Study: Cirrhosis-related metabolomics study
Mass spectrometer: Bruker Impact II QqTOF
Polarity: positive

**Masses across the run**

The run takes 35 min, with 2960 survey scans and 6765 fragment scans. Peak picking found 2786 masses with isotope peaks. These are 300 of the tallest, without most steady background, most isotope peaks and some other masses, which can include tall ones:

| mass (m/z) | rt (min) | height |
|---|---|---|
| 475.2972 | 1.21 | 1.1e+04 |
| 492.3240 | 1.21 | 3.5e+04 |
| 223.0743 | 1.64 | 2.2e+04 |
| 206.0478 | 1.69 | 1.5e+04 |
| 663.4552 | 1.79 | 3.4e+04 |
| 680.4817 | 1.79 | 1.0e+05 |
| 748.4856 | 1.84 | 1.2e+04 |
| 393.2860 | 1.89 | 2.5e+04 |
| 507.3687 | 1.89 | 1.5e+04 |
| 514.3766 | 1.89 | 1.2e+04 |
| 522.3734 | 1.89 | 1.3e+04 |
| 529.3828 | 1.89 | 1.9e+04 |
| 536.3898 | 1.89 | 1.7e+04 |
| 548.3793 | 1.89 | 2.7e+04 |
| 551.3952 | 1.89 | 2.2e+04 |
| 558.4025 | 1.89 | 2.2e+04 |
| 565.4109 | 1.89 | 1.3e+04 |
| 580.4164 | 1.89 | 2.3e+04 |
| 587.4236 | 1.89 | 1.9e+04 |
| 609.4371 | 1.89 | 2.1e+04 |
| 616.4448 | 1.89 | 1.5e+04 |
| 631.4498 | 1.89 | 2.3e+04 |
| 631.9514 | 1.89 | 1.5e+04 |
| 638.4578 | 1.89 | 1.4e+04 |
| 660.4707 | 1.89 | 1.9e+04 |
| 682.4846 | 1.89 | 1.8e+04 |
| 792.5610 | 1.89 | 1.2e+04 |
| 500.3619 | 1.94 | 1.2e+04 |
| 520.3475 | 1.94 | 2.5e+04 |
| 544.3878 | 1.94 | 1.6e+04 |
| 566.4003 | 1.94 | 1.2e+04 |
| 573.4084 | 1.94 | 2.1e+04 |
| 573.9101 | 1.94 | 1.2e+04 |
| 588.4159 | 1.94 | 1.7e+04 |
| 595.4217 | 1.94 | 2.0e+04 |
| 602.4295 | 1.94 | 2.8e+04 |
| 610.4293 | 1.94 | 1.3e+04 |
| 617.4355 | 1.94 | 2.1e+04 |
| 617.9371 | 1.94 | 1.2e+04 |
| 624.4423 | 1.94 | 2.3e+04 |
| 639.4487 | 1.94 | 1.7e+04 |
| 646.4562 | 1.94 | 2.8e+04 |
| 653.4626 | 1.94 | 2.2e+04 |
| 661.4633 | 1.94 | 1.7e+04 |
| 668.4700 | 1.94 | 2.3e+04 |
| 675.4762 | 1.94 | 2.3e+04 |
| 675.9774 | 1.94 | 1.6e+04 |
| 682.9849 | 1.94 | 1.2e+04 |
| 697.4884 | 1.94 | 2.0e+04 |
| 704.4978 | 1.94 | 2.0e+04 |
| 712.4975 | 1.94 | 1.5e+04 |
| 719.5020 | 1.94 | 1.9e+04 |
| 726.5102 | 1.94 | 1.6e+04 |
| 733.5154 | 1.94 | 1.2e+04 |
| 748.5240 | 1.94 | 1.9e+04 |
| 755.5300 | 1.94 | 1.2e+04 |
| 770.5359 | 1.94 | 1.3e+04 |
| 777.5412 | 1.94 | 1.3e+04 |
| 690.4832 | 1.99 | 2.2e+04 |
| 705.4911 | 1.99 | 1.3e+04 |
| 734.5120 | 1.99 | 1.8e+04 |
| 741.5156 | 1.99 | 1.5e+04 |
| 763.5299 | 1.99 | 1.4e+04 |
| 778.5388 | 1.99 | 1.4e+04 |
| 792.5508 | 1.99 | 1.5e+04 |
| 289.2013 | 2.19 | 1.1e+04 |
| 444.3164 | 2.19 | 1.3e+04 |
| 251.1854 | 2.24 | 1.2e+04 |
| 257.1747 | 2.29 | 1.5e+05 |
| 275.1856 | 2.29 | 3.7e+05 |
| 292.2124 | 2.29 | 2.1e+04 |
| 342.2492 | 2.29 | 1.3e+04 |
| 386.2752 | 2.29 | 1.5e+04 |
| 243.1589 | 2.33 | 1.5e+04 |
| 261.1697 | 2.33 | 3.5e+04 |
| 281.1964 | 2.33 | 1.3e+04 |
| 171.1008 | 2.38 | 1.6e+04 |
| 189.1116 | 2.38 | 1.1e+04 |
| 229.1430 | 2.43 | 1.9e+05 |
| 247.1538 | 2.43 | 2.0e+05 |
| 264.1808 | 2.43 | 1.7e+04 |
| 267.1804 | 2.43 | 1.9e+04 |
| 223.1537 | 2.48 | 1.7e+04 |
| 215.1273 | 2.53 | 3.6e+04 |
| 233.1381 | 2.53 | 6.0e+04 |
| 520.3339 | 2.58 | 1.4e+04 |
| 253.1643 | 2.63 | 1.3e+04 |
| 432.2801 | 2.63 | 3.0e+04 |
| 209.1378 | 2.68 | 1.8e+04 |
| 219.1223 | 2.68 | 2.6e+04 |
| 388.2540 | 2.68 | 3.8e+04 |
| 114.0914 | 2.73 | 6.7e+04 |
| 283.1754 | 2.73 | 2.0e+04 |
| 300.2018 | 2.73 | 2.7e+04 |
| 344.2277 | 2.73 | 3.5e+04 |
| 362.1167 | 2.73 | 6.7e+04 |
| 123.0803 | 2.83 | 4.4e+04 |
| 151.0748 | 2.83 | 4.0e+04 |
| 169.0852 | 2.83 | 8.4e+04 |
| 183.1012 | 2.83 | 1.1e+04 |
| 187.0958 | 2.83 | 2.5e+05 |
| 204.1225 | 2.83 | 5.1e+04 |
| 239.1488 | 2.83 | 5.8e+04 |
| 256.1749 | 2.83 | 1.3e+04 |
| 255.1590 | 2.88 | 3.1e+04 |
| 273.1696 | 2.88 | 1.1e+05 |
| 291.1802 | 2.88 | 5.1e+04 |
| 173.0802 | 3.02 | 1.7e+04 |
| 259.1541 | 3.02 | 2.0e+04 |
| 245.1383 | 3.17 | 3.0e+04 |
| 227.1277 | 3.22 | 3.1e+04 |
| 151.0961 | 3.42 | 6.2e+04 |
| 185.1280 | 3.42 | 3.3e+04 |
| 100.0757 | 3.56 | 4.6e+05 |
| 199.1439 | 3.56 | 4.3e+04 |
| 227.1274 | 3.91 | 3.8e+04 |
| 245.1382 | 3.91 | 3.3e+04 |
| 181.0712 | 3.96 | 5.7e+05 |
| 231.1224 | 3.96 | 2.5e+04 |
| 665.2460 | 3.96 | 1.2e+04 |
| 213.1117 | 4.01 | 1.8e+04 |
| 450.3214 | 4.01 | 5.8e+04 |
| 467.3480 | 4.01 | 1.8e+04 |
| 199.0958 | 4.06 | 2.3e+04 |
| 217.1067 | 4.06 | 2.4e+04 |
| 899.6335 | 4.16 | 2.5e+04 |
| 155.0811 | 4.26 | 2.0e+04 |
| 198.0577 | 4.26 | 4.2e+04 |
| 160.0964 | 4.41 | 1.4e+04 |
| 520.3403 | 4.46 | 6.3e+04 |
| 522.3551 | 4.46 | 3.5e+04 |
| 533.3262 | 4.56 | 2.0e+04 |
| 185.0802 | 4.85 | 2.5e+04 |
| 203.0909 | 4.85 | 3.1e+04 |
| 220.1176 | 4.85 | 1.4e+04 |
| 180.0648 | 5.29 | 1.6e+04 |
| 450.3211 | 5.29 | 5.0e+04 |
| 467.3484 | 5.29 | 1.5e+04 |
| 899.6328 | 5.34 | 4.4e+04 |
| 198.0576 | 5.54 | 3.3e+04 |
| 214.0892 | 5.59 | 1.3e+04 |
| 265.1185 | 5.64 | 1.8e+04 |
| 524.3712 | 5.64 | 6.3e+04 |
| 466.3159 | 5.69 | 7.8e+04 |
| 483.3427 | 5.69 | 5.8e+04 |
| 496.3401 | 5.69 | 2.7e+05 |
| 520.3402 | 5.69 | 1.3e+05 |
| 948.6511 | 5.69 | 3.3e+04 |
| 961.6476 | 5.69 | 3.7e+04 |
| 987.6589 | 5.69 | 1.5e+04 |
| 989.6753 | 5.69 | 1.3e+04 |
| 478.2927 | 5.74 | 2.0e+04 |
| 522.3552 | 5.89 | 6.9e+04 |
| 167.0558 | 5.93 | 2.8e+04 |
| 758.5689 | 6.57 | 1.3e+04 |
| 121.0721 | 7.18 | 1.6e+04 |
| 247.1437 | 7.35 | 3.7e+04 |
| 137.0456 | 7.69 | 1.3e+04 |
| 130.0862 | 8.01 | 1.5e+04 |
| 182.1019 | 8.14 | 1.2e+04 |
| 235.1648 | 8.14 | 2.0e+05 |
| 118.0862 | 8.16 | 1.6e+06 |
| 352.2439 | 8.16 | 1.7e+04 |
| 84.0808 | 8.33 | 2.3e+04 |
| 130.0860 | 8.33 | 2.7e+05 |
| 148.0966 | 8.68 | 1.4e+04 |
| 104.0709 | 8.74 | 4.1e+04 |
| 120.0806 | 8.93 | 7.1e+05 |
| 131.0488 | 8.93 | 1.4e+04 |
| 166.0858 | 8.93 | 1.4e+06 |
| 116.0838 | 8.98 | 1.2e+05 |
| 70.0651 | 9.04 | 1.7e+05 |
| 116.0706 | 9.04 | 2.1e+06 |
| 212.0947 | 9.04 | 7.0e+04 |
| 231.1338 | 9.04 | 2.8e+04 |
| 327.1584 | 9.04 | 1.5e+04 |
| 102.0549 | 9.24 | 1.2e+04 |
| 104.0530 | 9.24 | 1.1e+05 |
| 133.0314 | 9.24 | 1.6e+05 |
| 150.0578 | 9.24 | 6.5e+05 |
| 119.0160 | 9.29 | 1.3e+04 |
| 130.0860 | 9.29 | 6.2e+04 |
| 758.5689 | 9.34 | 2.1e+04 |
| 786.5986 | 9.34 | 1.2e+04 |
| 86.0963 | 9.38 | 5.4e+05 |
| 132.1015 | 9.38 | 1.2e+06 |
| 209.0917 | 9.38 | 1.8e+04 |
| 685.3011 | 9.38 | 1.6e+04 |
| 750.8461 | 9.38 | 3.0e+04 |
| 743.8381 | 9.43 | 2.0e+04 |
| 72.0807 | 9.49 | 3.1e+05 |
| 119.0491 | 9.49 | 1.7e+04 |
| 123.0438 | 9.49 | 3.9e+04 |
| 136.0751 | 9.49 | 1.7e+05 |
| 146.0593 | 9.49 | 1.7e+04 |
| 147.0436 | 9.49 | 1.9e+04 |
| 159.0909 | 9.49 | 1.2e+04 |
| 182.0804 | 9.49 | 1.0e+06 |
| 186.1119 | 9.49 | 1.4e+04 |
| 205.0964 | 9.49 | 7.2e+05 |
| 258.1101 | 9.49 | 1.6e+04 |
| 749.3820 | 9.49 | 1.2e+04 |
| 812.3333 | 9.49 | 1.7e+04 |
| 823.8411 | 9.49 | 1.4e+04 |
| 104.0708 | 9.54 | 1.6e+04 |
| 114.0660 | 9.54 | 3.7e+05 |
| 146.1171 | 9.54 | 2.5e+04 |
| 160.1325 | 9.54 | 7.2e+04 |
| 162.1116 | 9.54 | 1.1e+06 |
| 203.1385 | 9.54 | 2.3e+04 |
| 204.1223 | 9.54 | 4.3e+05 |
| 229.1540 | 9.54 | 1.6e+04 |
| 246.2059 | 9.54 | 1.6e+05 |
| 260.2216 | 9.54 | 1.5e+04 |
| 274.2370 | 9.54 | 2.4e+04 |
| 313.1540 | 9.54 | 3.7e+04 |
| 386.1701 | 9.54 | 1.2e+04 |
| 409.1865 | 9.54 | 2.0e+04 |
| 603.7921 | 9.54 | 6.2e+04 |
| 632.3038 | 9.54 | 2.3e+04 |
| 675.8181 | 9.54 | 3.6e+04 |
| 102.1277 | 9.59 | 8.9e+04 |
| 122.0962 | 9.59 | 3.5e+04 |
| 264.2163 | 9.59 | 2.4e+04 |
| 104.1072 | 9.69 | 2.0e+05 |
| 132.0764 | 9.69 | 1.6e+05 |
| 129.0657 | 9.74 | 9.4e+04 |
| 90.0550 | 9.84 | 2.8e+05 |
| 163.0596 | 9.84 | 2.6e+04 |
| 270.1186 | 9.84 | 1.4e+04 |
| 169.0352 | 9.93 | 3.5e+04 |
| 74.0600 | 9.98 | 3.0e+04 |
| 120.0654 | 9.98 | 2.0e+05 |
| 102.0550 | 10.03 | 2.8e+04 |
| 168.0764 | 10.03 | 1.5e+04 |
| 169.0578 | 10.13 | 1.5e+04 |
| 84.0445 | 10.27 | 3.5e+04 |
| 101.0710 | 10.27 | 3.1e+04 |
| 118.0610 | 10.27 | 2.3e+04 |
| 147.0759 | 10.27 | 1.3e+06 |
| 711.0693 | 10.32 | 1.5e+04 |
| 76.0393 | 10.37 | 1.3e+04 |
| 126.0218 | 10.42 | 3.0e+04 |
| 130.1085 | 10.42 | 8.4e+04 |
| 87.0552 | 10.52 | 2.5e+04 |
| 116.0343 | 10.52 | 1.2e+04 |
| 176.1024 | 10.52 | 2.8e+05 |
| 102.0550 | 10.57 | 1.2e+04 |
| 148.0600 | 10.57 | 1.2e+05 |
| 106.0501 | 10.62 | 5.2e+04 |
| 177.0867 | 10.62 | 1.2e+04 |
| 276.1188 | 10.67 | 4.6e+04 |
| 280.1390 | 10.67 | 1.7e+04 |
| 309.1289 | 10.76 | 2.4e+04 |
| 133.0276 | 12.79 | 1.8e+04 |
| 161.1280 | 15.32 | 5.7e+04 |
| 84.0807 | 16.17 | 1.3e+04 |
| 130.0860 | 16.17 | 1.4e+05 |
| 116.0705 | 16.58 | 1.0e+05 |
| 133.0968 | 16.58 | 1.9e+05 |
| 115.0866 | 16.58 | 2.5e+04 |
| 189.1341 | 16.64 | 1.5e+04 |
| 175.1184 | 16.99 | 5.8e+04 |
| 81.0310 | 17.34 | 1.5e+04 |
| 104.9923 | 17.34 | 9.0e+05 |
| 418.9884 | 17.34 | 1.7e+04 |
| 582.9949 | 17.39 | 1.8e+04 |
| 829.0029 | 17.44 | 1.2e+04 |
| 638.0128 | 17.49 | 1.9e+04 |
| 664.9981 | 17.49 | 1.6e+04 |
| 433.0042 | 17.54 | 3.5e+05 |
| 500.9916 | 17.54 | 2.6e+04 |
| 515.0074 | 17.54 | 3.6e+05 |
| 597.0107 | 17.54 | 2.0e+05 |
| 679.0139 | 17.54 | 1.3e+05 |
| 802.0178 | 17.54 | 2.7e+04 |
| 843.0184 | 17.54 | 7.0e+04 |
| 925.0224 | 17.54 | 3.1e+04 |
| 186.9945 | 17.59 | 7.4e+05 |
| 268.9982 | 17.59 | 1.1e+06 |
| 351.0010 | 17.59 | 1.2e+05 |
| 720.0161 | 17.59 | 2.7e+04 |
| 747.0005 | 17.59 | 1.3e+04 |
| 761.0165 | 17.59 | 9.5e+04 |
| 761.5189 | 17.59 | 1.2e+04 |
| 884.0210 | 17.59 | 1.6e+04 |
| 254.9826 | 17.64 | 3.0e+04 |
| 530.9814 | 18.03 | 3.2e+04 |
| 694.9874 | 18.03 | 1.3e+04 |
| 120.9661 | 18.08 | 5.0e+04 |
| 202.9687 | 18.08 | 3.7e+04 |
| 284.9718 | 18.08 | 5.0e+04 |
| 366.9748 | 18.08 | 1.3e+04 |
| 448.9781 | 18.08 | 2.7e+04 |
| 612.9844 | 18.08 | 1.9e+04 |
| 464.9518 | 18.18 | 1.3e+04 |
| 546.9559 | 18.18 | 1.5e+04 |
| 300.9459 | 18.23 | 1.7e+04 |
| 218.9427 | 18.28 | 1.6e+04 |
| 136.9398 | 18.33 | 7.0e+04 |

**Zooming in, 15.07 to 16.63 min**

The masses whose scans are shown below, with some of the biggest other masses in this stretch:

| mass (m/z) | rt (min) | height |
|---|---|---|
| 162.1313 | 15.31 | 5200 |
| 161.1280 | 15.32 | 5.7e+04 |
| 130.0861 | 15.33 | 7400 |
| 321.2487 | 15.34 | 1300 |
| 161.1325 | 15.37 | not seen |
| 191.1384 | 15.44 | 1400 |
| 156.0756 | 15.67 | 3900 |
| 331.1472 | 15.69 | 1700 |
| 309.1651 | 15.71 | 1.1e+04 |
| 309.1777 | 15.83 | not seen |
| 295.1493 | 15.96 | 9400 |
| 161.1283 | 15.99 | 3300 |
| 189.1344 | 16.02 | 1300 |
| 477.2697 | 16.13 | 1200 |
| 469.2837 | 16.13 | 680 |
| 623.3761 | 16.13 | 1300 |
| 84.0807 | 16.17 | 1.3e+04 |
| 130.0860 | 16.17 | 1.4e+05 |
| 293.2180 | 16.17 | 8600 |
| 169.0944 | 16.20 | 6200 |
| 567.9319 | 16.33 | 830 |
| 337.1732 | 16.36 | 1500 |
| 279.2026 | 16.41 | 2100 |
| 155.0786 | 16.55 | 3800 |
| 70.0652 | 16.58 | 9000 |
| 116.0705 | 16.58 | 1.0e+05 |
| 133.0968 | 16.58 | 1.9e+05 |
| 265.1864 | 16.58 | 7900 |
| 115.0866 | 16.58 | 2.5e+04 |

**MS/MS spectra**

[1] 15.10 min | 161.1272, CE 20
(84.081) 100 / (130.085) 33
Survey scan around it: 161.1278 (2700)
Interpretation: Ion formula C7H17N2O2+; adduct and structure open. (p = 1.00). Likely class: Carboxylic acids and derivatives.
Peak assignments:
- 84.081 C5H10N+ (C2H7NO2 lost)
- 130.085 C6H12NO2+ (CH5N lost)

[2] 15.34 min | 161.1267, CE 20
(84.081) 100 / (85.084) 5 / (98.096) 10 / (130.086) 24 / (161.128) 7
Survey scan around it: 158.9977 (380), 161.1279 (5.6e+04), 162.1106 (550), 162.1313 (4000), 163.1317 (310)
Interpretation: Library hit: N-Methyllysine; C7H16N2O2; [M+H]+; NC(CCCCNC)C(=O)O.
Peak assignments:
- 84.081 C5H10N+ (C2H7NO2 lost)
- 98.096 C6H12N+ (CH5NO2 lost)
- 130.086 C6H12NO2+ (CH5N lost)
- 161.128 precursor

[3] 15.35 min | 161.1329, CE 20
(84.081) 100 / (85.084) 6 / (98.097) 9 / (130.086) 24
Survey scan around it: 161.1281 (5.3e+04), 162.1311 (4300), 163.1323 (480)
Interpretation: Unknown.

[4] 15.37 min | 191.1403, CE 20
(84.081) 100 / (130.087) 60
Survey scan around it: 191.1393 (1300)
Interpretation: Likely 2-amino-6-(2-hydroxyethylamino)hexanoic acid, NC(CCCCNCCO)C(=O)O (C8H18N2O3, [M+H]+). (p = 0.74). Likely class: Carboxylic acids and derivatives.
Peak assignments:
- 84.081 C5H10N+ (C3H9NO3 lost)
- 130.087 C6H12NO2+ (piece *CCCCC(N)C(=O)O)
Chance of each structure for C8H18N2O3 [M+H]+:
- 2-amino-6-(2-hydroxyethylamino)hexanoic acid, NC(CCCCNCCO)C(=O)O (74%)
- not listed (26%)

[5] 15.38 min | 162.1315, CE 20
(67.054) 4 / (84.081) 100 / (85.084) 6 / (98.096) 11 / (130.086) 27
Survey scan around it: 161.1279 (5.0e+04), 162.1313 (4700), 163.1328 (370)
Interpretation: Ion formula C7H17N2O2+; adduct and structure open. The selected precursor is its M+1 isotope peak. (p = 0.98)

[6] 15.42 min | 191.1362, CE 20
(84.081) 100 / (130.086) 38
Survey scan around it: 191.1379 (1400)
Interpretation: [M+H]+ of C8H18N2O3; best candidate, uncertain: 2-amino-6-(2-hydroxyethylamino)hexanoic acid, NC(CCCCNCCO)C(=O)O. (p = 0.70). Likely class: Carboxylic acids and derivatives. A better scan would help confirm this.
Peak assignments:
- 84.081 C5H10N+ (C3H9NO3 lost)
- 130.086 C6H12NO2+ (C2H7NO lost)
Chance of each structure for C8H18N2O3 [M+H]+:
- 2-amino-6-(2-hydroxyethylamino)hexanoic acid, NC(CCCCNCCO)C(=O)O (70%)
- not listed (30%)

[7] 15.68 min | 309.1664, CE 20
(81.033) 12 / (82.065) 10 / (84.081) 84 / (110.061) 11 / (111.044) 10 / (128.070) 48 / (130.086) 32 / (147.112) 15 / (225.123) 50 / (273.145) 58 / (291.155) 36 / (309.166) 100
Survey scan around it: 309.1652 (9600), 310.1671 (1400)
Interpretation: [M+H]+, C12H24N2O7, NC(CCCCNCC(=O)C(O)C(O)C(O)CO)C(=O)O, fructosyl-lysine [level 2]. Compound class: Organic acids and derivatives / Carboxylic acids and derivatives.
Peak assignments:
- 81.033 C5H5O+
- 82.065 C5H8N+
- 84.081 C5H10N+
- 110.061 C6H8NO+
- 111.044 C6H7O2+
- 128.070 C6H10NO2+ (C6H15NO5 lost)
- 130.086 C6H12NO2+ (piece *CCCCC(N)C(=O)O)
- 147.112 C6H15N2O2+ (piece *NCCCCC(N)C(=O)O)
- 225.123 C11H17N2O3+
- 273.145 C12H21N2O5+ (2 H2O lost)
- 291.155 C12H23N2O6+ (H2O lost)
- 309.166 precursor

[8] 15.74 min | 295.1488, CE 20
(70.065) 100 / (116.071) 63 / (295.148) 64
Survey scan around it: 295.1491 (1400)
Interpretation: C11H23N2O7+; most likely C11H22N2O7 as [M+H]+. No structure assigned. A better scan would help confirm this. (p = 0.87).
Peak assignments:
- 70.065 C4H8N+
- 116.071 C5H10NO2+ (C6H13NO5 lost)
- 295.148 precursor

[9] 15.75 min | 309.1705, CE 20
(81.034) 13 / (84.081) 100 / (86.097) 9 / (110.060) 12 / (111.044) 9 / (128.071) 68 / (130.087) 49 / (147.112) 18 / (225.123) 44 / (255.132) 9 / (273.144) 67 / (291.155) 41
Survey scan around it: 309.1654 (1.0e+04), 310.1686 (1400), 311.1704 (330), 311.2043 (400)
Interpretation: Fragments with one fitting formula: 86.097 C5H12N+, 84.081 C5H10N+. Possible markers: 84.081 (lysine or pipecolate immonium).

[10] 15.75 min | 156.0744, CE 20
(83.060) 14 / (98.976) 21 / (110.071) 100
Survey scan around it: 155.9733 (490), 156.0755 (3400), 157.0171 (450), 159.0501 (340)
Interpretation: [M+H]+ of C6H9N3O2; best candidate, uncertain: histidine, NC(Cc1c[nH]cn1)C(=O)O. (p = 0.69). Likely class: Carboxylic acids and derivatives.
Peak assignments:
- 83.060 C4H7N2+ (C2H3NO2 lost)
- 110.071 C5H8N3+ (CH2O2 lost)
Chance of each structure for C6H9N3O2 [M+H]+:
- histidine, NC(Cc1c[nH]cn1)C(=O)O (69%)
- not listed (31%)

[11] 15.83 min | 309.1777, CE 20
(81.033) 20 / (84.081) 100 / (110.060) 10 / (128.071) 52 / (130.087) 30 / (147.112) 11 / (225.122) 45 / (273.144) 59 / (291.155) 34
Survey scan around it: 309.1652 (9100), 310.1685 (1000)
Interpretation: Best ion formula, uncertain: C16H25N2O4+. This spectrum alone may not be enough to confirm it. (p = 0.59).
Peak assignments:
- 81.033 C5H5O+
- 84.081 C5H10N+
- 110.060 C6H8NO+ (C10H17NO3 lost)
- 128.071 C6H10NO2+ (C10H15NO2 lost)
- 130.087 C6H12NO2+ (C10H13NO2 lost)
- 147.112 C6H15N2O2+ (C10H10O2 lost)
- 225.122 C11H17N2O3+ (C5H8O lost)

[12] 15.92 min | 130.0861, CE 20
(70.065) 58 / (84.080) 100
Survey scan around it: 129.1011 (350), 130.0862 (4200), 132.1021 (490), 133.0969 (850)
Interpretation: C6H12NO2+; most likely C6H11NO2 as [M+H]+. No structure assigned. (p = 0.95). Likely class: Carboxylic acids and derivatives.
Peak assignments:
- 70.065 C4H8N+ (C2H4O2 lost)
- 84.080 C5H10N+ (CH2O2 lost)

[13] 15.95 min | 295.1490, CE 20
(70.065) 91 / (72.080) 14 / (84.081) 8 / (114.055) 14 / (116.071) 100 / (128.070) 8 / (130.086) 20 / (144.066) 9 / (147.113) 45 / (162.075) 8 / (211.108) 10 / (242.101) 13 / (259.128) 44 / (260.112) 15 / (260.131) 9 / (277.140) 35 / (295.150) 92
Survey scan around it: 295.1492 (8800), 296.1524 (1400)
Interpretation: Best ion formula, uncertain: C11H23N2O7+. (p = 0.58).
Peak assignments:
- 70.065 C4H8N+
- 72.080 C4H10N+
- 84.081 C5H10N+
- 114.055 C5H8NO2+ (C6H15NO5 lost)
- 116.071 C5H10NO2+ (C6H13NO5 lost)
- 128.070 C6H10NO2+ (C5H13NO5 lost)
- 130.086 C6H12NO2+ (C5H11NO5 lost)
- 144.066 C6H10NO3+ (C5H13NO4 lost)
- 147.113 C6H15N2O2+ (C5H8O5 lost)
- 162.075 C6H12NO4+ (C5H11NO3 lost)
- 211.108 C10H15N2O3+
- 242.101 C11H16NO5+ (2 H2O + NH3 lost)
- 259.128 C11H19N2O5+ (2 H2O lost)
- 260.112 C11H18NO6+ (H2O + NH3 lost)
- 277.140 C11H21N2O6+ (H2O lost)
- 295.150 precursor

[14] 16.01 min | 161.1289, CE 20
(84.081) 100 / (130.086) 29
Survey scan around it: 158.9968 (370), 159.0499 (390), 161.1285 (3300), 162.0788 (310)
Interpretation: Ion formula C7H17N2O2+; adduct and structure open. (p = 0.98). Likely class: Carboxylic acids and derivatives. A better scan would help confirm this.
Peak assignments:
- 84.081 C5H10N+ (C2H7NO2 lost)
- 130.086 C6H12NO2+ (CH5N lost)

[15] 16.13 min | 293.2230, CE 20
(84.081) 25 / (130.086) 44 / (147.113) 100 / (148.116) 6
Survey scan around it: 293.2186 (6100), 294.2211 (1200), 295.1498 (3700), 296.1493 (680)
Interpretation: The ion at 147.113 would be the monomer if this is a proton-bound dimer. Candidate ion formulas, none certain: C17H29N2O2+ 0.21. Fragments with one fitting formula: 84.081 C5H10N+. Possible markers: 84.081 (lysine or pipecolate immonium).

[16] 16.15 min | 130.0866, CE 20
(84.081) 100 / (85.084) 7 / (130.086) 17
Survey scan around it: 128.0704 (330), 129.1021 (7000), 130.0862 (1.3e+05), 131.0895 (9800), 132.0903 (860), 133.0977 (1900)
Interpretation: C6H12NO2+; most likely C6H11NO2 as [M+H]+. No structure assigned. (p = 0.97). Likely class: Carboxylic acids and derivatives.
Peak assignments:
- 84.081 C5H10N+ (CH2O2 lost)
- 130.086 precursor

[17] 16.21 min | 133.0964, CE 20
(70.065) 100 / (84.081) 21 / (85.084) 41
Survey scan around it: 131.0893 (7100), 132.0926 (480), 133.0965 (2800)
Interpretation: Ion formula C5H13N2O2+; adduct and structure open. (p = 1.00).
Peak assignments:
- 70.065 C4H8N+ (CH5NO2 lost)
Chance of each structure:
- Proline, O=C(O)C1CCCN1 as [M+NH4]+ (8%)
- Ornithine, NCCCC(N)C(=O)O as [M+H]+ (7%)
- not listed (85%)

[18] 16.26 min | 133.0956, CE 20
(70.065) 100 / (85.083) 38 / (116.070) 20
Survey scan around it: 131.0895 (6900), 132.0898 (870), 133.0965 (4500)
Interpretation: [M+H]+ of C5H12N2O2; best candidate, uncertain: Ornithine, NCCCC(N)C(=O)O. (p = 0.65). Likely class: Carboxylic acids and derivatives.
Peak assignments:
- 70.065 C4H8N+ (CH5NO2 lost)
- 116.070 C5H10NO2+ (NH3 lost)
Chance of each structure for C5H12N2O2 [M+H]+:
- Ornithine, NCCCC(N)C(=O)O (65%)
- not listed (35%)

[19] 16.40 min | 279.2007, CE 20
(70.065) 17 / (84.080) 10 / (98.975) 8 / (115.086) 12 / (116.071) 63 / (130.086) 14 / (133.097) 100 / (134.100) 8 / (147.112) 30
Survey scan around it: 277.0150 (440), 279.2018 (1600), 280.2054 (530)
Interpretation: Fragments with one fitting formula: 116.071 C5H10NO2+, 115.086 C5H11N2O+, 84.080 C5H10N+, 70.065 C4H8N+. Possible markers: 70.065 (proline immonium).

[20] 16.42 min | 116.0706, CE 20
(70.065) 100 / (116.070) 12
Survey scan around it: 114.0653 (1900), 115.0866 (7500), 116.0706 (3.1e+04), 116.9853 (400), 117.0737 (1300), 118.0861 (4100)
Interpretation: Elutes with scan 18, and together they fit one molecule, C5H12N2O2, as [M+H]+ there and [M+H-NH3]+ here. From this scan alone: [M+H]+ of C5H9NO2; best candidate, uncertain: Proline, O=C(O)C1CCCN1. (p = 0.62). Likely class: Carboxylic acids and derivatives.
Peak assignments:
- 70.065 C4H8N+ (CH2O2 lost)
- 116.070 precursor
Chance of each structure for C5H9NO2 [M+H]+:
- Proline, O=C(O)C1CCCN1 (62%)
- not listed (38%)

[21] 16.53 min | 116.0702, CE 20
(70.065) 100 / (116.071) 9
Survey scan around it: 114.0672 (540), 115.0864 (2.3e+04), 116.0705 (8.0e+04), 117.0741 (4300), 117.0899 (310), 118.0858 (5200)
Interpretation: This mass peaks at the same time as that of scan 18, and the two masses fit one molecule, C5H12N2O2, as [M+H]+ there and [M+H-NH3]+ here. From this scan alone: [M+H]+ of C5H9NO2; best candidate, uncertain: Proline, O=C(O)C1CCCN1. (p = 0.62).
Peak assignments:
- 70.065 C4H8N+ (CH2O2 lost)
- 116.071 precursor
Chance of each structure for C5H9NO2 [M+H]+:
- Proline, O=C(O)C1CCCN1 (62%)
- not listed (38%)

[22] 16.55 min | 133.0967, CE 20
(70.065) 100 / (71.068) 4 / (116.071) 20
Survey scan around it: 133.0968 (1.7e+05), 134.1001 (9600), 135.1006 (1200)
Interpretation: Ion formula C5H13N2O2+; adduct and structure open. (p = 1.00). Likely class: Carboxylic acids and derivatives.
Peak assignments:
- 70.065 C4H8N+ (CH5NO2 lost)
- 116.071 C5H10NO2+ (NH3 lost)

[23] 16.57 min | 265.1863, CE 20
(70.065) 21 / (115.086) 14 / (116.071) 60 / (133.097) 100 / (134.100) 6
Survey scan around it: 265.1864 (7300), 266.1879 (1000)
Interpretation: This mass peaks at the same time as that of scan 18, and the two masses fit one molecule, C5H12N2O2, as [M+H]+ there and [2M+H]+ here. That would make the ion C10H25N4O4+.
Peak assignments:
- 70.065 C4H8N+ (C6H17N3O4 lost)
- 115.086 C5H11N2O+ (C5H14N2O3 lost)
- 116.071 C5H10NO2+ (C5H15N3O2 lost)
- 133.097 C5H13N2O2+ (C5H12N2O2 lost)

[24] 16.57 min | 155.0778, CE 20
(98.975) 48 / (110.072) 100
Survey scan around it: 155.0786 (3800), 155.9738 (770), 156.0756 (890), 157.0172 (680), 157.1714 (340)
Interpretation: This mass peaks at the same time as that of scan 18, and together they fit one molecule, C5H12N2O2, as [M+H]+ there and [M+Na]+ here. That would make the ion C5H12N2NaO2+.

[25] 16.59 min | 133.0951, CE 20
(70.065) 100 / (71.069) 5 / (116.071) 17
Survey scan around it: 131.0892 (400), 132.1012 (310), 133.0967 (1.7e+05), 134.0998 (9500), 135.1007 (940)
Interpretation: No annotation.

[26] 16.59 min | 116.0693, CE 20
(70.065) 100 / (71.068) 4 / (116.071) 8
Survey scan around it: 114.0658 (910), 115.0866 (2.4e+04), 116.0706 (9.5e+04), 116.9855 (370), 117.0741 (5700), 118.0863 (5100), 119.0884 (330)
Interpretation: This mass peaks at the same time as that of scan 18, and the two masses fit one molecule, C5H12N2O2, as [M+H]+ there and [M+H-NH3]+ here. Going by this scan only: Likely Proline, O=C(O)C1CCCN1 (C5H9NO2, [M+H]+). (p = 0.88). Likely class: Carboxylic acids and derivatives.
Peak assignments:
- 70.065 C4H8N+ pyrrolinium (proline/pyrrolidine immonium)
- 116.071 precursor
Chance of each structure for C5H9NO2 [M+H]+:
- Proline, O=C(O)C1CCCN1 (88%)
- not listed (12%)

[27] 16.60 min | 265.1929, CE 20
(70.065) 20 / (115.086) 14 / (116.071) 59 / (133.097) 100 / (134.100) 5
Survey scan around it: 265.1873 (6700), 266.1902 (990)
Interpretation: This mass peaks at the same time as that of scan 18, and together they fit one molecule, C5H12N2O2, as [M+H]+ there and [2M+H]+ here. Without that clue: Candidate ion formulas, none certain: C12H29N2O2S+ 0.46. Fragments with one fitting formula: 116.071 C5H10NO2+, 115.086 C5H11N2O+, 70.065 C4H8N+. Possible markers: 70.065 (proline immonium).

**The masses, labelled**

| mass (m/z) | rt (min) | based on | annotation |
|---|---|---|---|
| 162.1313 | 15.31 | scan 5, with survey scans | probably an isotope peak of 161.1280 |
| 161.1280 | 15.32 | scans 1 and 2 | putatively N-Methyllysine, C7H16N2O2 [M+H]+ |
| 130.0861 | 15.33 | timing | probably an in-source fragment of the molecule that gives 161.1280 (putatively N-Methyllysine) |
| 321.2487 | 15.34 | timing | probably [2M+H]+ of the molecule that gives 161.1280 (putatively N-Methyllysine) |
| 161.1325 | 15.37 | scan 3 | no label |
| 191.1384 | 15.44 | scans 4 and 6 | likely 2-amino-6-(2-hydroxyethylamino)hexanoic acid, C8H18N2O3 [M+H]+ |
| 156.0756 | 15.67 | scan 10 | tentatively histidine, C6H9N3O2 [M+H]+ |
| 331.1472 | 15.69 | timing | probably [M+Na]+ of the molecule that gives 309.1651 (putatively fructosyl-lysine) |
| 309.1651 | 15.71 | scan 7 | putatively fructosyl-lysine, C12H24N2O7 [M+H]+ |
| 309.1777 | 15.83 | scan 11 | tentatively C16H25N2O4+ (not in the survey scan, so doubtful) |
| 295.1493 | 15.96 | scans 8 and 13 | probably C11H22N2O7 [M+H]+ |
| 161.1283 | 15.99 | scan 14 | probably C7H17N2O2+ |
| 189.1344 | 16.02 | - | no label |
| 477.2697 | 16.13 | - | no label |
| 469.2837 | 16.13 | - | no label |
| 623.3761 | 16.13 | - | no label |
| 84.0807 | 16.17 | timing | probably an in-source fragment of the molecule that gives 130.0860 (C6H11NO2) |
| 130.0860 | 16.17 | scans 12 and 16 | probably C6H11NO2 [M+H]+ |
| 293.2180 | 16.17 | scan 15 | no label |
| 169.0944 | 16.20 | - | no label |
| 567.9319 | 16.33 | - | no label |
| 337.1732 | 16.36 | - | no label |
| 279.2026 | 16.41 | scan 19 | no label |
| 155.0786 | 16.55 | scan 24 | probably C5H12N2NaO2+, which with 265.1864 fits [M+Na]+ of C5H12N2O2 |
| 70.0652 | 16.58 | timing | probably an in-source fragment of the molecule that gives 116.0705 (likely Proline) |
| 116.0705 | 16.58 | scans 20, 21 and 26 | likely Proline, C5H9NO2 [M+H]+ |
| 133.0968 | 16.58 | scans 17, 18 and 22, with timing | tentatively Ornithine, C5H12N2O2 [M+H]+, though it may just be [M+NH4]+ of the molecule that gives 116.0705 (likely Proline) |
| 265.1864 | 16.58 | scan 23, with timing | probably [2M+H]+ of the molecule that gives 155.0786 (C5H12N2O2) |
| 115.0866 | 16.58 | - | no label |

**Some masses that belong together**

- At 15.32 min, 3 masses probably come from one molecule, putatively N-Methyllysine (C7H16N2O2): 161.1280 [M+H]+, 321.2487 [2M+H]+ and 130.0861 fragment.
- At 15.71 min, 2 masses probably come from one molecule, putatively fructosyl-lysine (C12H24N2O7): 309.1651 [M+H]+ and 331.1472 [M+Na]+.
- At 16.17 min, 2 masses probably come from one molecule, C6H11NO2: 130.0860 [M+H]+ and 84.0807 fragment.
- At 16.55 min, 2 masses probably come from one molecule, C5H12N2O2: 155.0786 [M+Na]+ and 265.1864 [2M+H]+.
- At 16.58 min, 2 masses probably come from one molecule, likely Proline (C5H9NO2): 116.0705 [M+H]+ and 70.0652 fragment.